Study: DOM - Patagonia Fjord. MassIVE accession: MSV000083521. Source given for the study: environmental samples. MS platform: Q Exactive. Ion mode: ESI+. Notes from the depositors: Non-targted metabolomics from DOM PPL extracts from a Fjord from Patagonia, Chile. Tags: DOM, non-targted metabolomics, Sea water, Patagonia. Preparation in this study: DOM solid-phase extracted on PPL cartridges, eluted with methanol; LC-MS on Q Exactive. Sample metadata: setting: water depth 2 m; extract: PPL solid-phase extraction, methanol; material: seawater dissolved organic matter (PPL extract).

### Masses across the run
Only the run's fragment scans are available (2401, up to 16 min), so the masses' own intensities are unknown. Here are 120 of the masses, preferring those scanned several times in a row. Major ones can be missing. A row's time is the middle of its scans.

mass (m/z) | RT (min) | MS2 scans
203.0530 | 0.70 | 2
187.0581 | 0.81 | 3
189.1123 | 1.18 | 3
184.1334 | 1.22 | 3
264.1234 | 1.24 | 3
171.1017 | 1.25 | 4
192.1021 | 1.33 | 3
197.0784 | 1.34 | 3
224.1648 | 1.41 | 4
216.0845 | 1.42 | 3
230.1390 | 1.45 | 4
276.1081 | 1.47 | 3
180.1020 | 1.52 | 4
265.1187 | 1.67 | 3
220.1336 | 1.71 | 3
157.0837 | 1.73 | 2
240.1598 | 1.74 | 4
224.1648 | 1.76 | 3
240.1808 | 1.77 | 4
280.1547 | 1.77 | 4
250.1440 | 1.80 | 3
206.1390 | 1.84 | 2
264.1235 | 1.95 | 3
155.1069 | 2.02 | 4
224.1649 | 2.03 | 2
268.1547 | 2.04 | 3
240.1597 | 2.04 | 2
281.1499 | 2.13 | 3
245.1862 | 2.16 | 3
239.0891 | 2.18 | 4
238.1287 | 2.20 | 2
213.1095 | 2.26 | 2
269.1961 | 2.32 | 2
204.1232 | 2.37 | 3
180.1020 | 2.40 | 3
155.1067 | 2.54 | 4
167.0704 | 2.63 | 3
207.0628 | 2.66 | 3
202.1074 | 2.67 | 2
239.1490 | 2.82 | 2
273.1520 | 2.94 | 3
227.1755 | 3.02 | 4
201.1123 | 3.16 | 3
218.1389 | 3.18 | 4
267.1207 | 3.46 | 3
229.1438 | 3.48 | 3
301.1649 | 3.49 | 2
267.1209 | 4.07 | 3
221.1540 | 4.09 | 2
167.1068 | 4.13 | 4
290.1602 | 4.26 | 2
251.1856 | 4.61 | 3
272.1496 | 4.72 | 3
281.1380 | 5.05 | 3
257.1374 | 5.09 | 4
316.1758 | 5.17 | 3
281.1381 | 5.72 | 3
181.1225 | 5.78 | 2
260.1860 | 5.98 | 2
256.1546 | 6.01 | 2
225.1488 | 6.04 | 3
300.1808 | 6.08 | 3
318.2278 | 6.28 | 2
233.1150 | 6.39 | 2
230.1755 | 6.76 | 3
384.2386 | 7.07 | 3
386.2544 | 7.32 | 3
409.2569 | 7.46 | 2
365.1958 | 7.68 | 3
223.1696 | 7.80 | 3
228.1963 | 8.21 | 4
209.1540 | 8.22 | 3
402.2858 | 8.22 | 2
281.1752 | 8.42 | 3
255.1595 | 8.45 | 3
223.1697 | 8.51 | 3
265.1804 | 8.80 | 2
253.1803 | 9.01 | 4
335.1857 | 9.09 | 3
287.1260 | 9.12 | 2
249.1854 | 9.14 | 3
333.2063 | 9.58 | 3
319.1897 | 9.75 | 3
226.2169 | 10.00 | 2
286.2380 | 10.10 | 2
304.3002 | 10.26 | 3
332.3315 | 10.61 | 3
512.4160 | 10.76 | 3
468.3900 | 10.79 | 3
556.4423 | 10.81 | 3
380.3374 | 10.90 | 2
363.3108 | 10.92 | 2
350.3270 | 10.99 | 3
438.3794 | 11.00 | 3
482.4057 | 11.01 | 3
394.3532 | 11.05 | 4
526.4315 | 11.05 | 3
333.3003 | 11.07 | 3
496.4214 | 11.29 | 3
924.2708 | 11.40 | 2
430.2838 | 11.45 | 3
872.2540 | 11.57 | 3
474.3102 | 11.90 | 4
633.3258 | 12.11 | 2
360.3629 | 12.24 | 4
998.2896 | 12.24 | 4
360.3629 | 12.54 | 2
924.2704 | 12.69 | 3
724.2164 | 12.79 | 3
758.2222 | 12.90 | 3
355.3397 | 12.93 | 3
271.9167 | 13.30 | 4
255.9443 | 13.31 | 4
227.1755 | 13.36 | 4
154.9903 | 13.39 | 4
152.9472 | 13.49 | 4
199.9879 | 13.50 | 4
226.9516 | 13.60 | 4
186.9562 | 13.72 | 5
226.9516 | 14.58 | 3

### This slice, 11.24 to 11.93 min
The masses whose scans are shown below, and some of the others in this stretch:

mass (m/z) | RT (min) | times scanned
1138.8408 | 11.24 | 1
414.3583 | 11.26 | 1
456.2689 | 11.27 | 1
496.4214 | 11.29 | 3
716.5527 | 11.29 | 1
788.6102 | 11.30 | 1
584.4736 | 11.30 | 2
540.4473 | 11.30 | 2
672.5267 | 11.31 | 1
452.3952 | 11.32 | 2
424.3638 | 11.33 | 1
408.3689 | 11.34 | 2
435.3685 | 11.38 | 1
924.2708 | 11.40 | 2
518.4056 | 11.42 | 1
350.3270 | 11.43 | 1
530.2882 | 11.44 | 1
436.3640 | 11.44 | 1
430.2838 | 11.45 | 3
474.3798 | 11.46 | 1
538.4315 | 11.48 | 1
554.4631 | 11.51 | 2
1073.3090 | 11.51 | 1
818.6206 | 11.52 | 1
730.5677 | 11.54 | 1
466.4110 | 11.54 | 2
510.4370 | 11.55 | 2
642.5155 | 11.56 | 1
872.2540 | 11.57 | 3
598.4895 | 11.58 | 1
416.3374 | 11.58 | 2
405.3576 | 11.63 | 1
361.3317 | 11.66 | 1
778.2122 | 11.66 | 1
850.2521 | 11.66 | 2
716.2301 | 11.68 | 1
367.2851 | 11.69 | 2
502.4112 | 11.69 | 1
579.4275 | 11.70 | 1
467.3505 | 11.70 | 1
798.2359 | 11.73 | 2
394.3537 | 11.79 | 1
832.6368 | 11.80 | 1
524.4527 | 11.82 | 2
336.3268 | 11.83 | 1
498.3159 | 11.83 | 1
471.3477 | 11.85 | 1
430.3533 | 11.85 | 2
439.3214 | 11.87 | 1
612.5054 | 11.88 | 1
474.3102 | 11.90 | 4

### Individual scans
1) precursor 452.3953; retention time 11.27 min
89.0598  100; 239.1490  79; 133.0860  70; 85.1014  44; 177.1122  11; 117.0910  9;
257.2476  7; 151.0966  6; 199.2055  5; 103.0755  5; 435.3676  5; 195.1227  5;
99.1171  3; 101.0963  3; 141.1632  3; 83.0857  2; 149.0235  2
Likely CCCCCCCCCCCCCCOCCOCCOCCOCCOCCO or a close isomer (C24H50O6, [M+NH4]+). Class: Organooxygen compounds.

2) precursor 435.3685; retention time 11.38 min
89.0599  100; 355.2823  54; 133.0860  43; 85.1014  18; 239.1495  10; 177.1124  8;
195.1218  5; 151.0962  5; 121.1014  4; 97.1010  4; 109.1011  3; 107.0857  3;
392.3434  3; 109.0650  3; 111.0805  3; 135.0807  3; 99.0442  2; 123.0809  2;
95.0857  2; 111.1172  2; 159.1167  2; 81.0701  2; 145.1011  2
Appears at about the same time as scan 1, and together they fit one molecule, C24H50O6, as [M+NH4]+ there and [M+H]+ here. [M+H]+ of C24H50O6; a weak lead is CCCCCCCCCCCCCCOCCOCCOCCOCCOCCO or something close to it. Class: Organooxygen compounds.

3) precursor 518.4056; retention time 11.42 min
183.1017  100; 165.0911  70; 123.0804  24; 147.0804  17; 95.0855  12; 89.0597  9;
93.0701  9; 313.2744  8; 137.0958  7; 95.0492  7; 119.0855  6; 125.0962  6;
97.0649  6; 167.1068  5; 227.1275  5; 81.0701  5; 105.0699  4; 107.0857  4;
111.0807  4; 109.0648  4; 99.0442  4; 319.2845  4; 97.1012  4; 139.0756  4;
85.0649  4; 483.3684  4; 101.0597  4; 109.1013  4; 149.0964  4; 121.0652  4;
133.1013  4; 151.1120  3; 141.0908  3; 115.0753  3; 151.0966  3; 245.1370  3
Tentative composition C28H56NO7+. A better scan would help confirm this.

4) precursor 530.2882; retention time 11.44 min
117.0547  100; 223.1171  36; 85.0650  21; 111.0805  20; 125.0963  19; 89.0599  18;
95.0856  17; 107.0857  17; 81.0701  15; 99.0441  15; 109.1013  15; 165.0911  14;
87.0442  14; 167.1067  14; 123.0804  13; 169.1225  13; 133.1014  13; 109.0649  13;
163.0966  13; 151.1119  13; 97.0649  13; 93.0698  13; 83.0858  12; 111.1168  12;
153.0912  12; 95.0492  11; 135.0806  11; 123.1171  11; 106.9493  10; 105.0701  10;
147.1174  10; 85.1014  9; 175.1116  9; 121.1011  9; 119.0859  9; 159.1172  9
Small ions: 125.0963 C8H13O+, 117.0547 C5H9O3+, 111.0805 C7H11O+, 89.0599 C4H9O2+, 85.0650 C5H9O+. Tentative formulas, best first: C26H45NO8P+ 0.80. If right, neutral C26H44NO8P, [M+H]+.

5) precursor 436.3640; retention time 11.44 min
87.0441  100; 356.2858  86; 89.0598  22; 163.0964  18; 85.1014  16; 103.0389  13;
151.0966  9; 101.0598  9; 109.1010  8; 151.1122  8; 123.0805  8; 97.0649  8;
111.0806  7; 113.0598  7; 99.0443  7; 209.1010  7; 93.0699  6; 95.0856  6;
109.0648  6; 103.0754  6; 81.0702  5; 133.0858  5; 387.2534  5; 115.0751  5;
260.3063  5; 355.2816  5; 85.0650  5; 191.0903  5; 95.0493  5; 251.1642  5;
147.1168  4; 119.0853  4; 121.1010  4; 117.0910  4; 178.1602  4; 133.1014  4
Likely formula C23H46O6 ([M+NH4]+, ion C23H50NO6+). A better scan would help confirm this.
Ranked candidates for C23H46O6 [M+NH4]+: 0.16 CCCCCCCCCCCCCCOCCOCCOCCOCC(=O)OC (in silico) | 0.84 something else

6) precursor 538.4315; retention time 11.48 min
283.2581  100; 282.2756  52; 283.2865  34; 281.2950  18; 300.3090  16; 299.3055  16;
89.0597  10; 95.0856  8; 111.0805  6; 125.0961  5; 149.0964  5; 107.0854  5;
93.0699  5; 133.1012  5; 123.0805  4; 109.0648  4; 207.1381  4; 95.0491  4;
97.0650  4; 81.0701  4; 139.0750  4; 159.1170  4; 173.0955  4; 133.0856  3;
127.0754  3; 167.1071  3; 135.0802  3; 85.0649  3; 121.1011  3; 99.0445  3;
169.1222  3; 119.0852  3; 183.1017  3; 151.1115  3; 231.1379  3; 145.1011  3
Tentative composition C28H60NO8+. The call may need more than this one scan. Some main peaks are unassigned, so the spectrum may be mixed.

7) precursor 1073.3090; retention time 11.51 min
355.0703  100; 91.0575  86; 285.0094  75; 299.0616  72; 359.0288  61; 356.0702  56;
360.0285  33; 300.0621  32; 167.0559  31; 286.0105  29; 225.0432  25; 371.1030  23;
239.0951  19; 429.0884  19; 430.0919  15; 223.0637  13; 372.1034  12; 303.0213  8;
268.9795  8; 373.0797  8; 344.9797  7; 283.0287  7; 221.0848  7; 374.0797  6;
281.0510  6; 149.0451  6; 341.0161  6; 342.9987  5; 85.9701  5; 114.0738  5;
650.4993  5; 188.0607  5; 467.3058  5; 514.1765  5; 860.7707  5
Likely siloxane background ion.

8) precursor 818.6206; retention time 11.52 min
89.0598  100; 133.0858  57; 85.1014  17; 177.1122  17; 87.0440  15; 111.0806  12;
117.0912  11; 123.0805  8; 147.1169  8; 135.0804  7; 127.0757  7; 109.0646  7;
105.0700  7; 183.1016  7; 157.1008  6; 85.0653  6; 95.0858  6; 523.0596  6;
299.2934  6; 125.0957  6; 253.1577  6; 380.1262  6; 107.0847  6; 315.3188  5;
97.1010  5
Likely formula C41H84O14 ([M+NH4]+, ion C41H88NO14+).
Ranked candidates for C41H84O14 [M+NH4]+: 0.50 CCCCCCCCCCCCCCCOCCOCCOCCOCCOCCOCCOCCOCCOCCOCCOCCOCCOCCO | 0.50 something else

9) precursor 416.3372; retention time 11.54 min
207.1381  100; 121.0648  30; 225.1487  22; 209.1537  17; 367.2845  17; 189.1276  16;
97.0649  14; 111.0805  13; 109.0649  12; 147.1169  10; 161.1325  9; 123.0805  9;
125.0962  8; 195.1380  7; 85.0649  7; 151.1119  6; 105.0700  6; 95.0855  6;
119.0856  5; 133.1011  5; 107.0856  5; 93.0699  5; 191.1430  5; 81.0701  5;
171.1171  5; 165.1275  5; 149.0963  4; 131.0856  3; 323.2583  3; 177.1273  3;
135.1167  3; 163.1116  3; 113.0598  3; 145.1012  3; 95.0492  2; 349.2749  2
Likely formula C23H42O5 ([M+NH4]+, ion C23H46NO5+).

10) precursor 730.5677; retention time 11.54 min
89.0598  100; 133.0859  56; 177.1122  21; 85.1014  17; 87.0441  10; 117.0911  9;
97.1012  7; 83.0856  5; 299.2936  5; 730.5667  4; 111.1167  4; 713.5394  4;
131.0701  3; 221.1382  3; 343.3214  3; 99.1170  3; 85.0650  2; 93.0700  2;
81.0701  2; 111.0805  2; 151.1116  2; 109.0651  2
[M+NH4]+ of C37H76O12; a weak lead is CCCCCCCCCCCCCCCOCCOCCOCCOCCOCCOCCOCCOCCOCCOCCOCCO or something close to it. Class: Organooxygen compounds.
Ranked candidates for C37H76O12 [M+NH4]+: 0.41 CCCCCCCCCCCCCCCOCCOCCOCCOCCOCCOCCOCCOCCOCCOCCOCCO | 0.59 something else

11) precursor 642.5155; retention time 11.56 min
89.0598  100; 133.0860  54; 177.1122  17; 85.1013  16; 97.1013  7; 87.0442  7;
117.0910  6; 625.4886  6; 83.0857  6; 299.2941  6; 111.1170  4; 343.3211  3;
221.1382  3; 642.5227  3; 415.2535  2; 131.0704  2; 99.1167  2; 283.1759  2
[M+NH4]+ of C33H68O10; a weak lead is CCCCCCCCCCCCCCCOCCOCCOCCOCCOCCOCCOCCOCCOCCO or something close to it. Class: Organooxygen compounds.

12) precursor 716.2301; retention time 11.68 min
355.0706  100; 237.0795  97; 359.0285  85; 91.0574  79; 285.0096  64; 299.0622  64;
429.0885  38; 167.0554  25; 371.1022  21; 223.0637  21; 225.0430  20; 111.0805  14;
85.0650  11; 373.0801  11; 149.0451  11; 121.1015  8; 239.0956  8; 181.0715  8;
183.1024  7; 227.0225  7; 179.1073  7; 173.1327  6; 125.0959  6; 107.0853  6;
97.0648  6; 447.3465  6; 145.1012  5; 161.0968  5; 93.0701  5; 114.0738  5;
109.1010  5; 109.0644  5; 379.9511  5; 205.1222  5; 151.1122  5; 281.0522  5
Likely siloxane background ion.

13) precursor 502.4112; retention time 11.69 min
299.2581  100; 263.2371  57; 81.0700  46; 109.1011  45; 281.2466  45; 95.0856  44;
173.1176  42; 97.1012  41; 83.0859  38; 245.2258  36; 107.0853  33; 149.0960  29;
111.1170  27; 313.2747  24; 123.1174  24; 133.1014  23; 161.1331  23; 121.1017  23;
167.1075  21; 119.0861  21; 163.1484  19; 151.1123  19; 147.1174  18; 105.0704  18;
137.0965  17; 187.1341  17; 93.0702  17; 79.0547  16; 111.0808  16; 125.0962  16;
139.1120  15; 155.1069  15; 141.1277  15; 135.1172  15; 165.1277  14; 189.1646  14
Likely formula C28H52O6 ([M+NH4]+, ion C28H56NO6+).

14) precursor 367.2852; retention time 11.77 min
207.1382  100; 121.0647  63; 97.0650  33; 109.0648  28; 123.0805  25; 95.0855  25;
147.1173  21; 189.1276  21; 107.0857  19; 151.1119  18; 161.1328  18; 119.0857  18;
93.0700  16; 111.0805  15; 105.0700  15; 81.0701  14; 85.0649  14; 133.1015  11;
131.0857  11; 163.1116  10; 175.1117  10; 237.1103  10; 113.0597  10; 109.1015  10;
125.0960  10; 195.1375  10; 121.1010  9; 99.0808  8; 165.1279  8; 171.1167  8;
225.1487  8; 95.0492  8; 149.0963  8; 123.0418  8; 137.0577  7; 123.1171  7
Tentative composition C22H39O4+.

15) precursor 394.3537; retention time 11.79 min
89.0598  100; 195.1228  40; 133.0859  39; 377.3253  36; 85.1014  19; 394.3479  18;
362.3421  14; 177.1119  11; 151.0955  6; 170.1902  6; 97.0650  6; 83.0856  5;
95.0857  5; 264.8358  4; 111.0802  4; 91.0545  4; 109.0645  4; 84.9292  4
Likely formula C21H44O5 ([M+NH4]+, ion C21H48NO5+). Class: Organooxygen compounds.
Ranked candidates for C21H44O5 [M+NH4]+: 0.13 2-[2-[2-(2-tridecoxyethoxy)ethoxy]ethoxy]ethanol, CCCCCCCCCCCCCOCCOCCOCCOCCO | 0.06 2-[2-[2-(2-tridecan-7-yloxyethoxy)ethoxy]ethoxy]ethanol, CCCCCCC(CCCCCC)OCCOCCOCCOCCO | 0.04 CCCCCCCCCCCC(C)OCCOCCOCCOCCO (in silico) | 0.77 something else

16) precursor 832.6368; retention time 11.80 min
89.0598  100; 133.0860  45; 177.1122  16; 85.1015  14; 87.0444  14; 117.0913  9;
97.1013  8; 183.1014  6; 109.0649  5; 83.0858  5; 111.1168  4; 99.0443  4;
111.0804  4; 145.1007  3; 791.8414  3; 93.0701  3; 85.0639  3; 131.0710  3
Likely formula C42H86O14 ([M+NH4]+, ion C42H90NO14+). Class: Organooxygen compounds.

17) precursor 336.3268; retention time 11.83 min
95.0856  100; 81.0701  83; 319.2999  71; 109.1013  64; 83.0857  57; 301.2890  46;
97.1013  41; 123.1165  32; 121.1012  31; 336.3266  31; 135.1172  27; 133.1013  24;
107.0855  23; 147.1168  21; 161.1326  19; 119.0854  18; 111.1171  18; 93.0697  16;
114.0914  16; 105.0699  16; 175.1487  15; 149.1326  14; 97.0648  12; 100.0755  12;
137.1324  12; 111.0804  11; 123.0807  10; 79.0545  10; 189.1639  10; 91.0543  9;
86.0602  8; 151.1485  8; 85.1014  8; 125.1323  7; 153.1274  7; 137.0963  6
Likely formula C22H41NO ([M+H]+, ion C22H42NO+).

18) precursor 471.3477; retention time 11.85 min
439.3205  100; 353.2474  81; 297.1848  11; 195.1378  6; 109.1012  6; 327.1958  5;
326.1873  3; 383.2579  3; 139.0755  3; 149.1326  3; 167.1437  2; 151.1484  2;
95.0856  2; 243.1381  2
Composition C30H47O4+; not identified further.

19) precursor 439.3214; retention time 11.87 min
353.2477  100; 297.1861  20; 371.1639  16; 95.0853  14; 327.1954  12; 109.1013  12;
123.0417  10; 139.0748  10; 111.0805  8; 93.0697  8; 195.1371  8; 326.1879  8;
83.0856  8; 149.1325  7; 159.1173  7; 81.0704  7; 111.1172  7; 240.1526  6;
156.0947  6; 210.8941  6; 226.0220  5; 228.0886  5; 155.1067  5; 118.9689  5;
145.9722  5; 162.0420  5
Small ions: 111.0805 C7H11O+, 109.1013 C8H13+, 95.0853 C7H11+, 93.0697 C7H9+, 83.0856 C6H11+. Tentative formulas, best first: C29H43O3+ 0.61.

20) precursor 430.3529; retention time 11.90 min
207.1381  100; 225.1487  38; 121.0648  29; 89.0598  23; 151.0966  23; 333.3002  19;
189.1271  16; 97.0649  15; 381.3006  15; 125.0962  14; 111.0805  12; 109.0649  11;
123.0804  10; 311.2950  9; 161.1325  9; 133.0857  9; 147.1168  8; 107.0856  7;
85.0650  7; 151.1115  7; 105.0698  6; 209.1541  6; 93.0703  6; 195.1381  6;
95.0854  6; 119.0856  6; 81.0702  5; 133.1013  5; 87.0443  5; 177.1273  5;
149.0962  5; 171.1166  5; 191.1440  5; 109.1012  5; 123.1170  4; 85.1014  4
Tentative composition C24H48NO5+.

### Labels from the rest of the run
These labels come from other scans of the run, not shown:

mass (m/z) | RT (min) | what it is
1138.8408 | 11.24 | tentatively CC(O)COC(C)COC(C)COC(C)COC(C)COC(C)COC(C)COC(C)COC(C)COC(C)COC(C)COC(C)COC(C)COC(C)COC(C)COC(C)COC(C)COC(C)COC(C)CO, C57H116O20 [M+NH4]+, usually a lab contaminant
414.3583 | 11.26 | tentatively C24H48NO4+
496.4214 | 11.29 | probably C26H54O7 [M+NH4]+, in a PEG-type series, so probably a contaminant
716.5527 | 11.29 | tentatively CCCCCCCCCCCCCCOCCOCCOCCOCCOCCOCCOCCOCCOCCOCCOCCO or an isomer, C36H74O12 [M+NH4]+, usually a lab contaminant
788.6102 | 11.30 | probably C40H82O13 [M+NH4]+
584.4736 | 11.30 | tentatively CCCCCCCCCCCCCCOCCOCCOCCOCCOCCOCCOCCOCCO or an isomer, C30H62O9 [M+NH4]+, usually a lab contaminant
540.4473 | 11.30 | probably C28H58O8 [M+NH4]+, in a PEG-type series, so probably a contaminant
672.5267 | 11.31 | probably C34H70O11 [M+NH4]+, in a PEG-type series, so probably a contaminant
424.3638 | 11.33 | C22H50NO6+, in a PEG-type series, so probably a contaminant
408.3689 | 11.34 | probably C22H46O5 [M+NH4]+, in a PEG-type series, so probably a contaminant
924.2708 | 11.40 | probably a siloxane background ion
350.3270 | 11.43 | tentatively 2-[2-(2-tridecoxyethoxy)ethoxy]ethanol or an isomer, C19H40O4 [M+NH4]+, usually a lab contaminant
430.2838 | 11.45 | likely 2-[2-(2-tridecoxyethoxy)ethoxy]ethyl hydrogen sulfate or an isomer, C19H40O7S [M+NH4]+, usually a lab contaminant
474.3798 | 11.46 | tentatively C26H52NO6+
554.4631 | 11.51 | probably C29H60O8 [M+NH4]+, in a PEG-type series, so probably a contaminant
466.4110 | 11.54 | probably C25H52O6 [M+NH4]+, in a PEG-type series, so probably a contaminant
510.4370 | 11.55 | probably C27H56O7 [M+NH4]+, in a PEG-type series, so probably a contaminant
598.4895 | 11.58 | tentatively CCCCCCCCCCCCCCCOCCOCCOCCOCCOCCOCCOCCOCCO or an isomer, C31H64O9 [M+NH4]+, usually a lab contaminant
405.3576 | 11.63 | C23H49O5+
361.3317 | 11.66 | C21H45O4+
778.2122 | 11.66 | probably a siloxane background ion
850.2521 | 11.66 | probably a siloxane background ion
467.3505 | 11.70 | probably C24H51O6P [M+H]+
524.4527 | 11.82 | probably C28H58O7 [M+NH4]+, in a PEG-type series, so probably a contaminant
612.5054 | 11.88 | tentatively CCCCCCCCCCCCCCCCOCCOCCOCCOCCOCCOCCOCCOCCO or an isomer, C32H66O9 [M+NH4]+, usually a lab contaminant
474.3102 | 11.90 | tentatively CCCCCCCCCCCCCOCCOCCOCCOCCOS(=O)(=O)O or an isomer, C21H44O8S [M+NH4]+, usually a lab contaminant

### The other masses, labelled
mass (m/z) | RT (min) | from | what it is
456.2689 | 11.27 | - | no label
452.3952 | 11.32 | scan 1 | likely CCCCCCCCCCCCCCOCCOCCOCCOCCOCCO or an isomer, C24H50O6 [M+NH4]+, usually a lab contaminant
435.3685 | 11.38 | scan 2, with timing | probably [M+H]+ of the molecule that gives 452.3952 (likely CCCCCCCCCCCCCCOCCOCCOCCOCCOCCO or an isomer), usually a lab contaminant
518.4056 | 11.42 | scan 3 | tentatively C28H56NO7+
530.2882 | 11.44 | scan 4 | no label
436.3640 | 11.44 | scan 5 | probably C23H46O6 [M+NH4]+
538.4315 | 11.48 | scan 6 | tentatively C28H60NO8+ (the spectrum may be mixed)
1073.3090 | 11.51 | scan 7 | probably a siloxane background ion
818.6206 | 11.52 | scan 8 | probably C41H84O14 [M+NH4]+, in a PEG-type series, so probably a contaminant
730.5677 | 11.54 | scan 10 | tentatively CCCCCCCCCCCCCCCOCCOCCOCCOCCOCCOCCOCCOCCOCCOCCOCCO or an isomer, C37H76O12 [M+NH4]+, usually a lab contaminant
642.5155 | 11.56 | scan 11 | tentatively CCCCCCCCCCCCCCCOCCOCCOCCOCCOCCOCCOCCOCCOCCO or an isomer, C33H68O10 [M+NH4]+, usually a lab contaminant
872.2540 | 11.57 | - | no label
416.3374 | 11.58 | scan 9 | probably C23H42O5 [M+NH4]+
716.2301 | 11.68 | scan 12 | probably a siloxane background ion
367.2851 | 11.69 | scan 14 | tentatively C22H39O4+
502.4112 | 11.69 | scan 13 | probably C28H52O6 [M+NH4]+
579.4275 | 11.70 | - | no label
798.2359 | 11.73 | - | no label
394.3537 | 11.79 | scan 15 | probably C21H44O5 [M+NH4]+, in a PEG-type series, so probably a contaminant
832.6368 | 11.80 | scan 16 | probably C42H86O14 [M+NH4]+
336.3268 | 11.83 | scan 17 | probably C22H41NO [M+H]+
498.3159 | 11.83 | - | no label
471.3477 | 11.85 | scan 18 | C30H47O4+
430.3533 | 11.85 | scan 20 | tentatively C24H48NO5+
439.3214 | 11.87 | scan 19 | no label

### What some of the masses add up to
- At 11.32 min, 2 masses probably come from one molecule, likely CCCCCCCCCCCCCCOCCOCCOCCOCCOCCO or an isomer (C24H50O6), usually a lab contaminant: 452.3952 [M+NH4]+ and 435.3685 [M+H]+.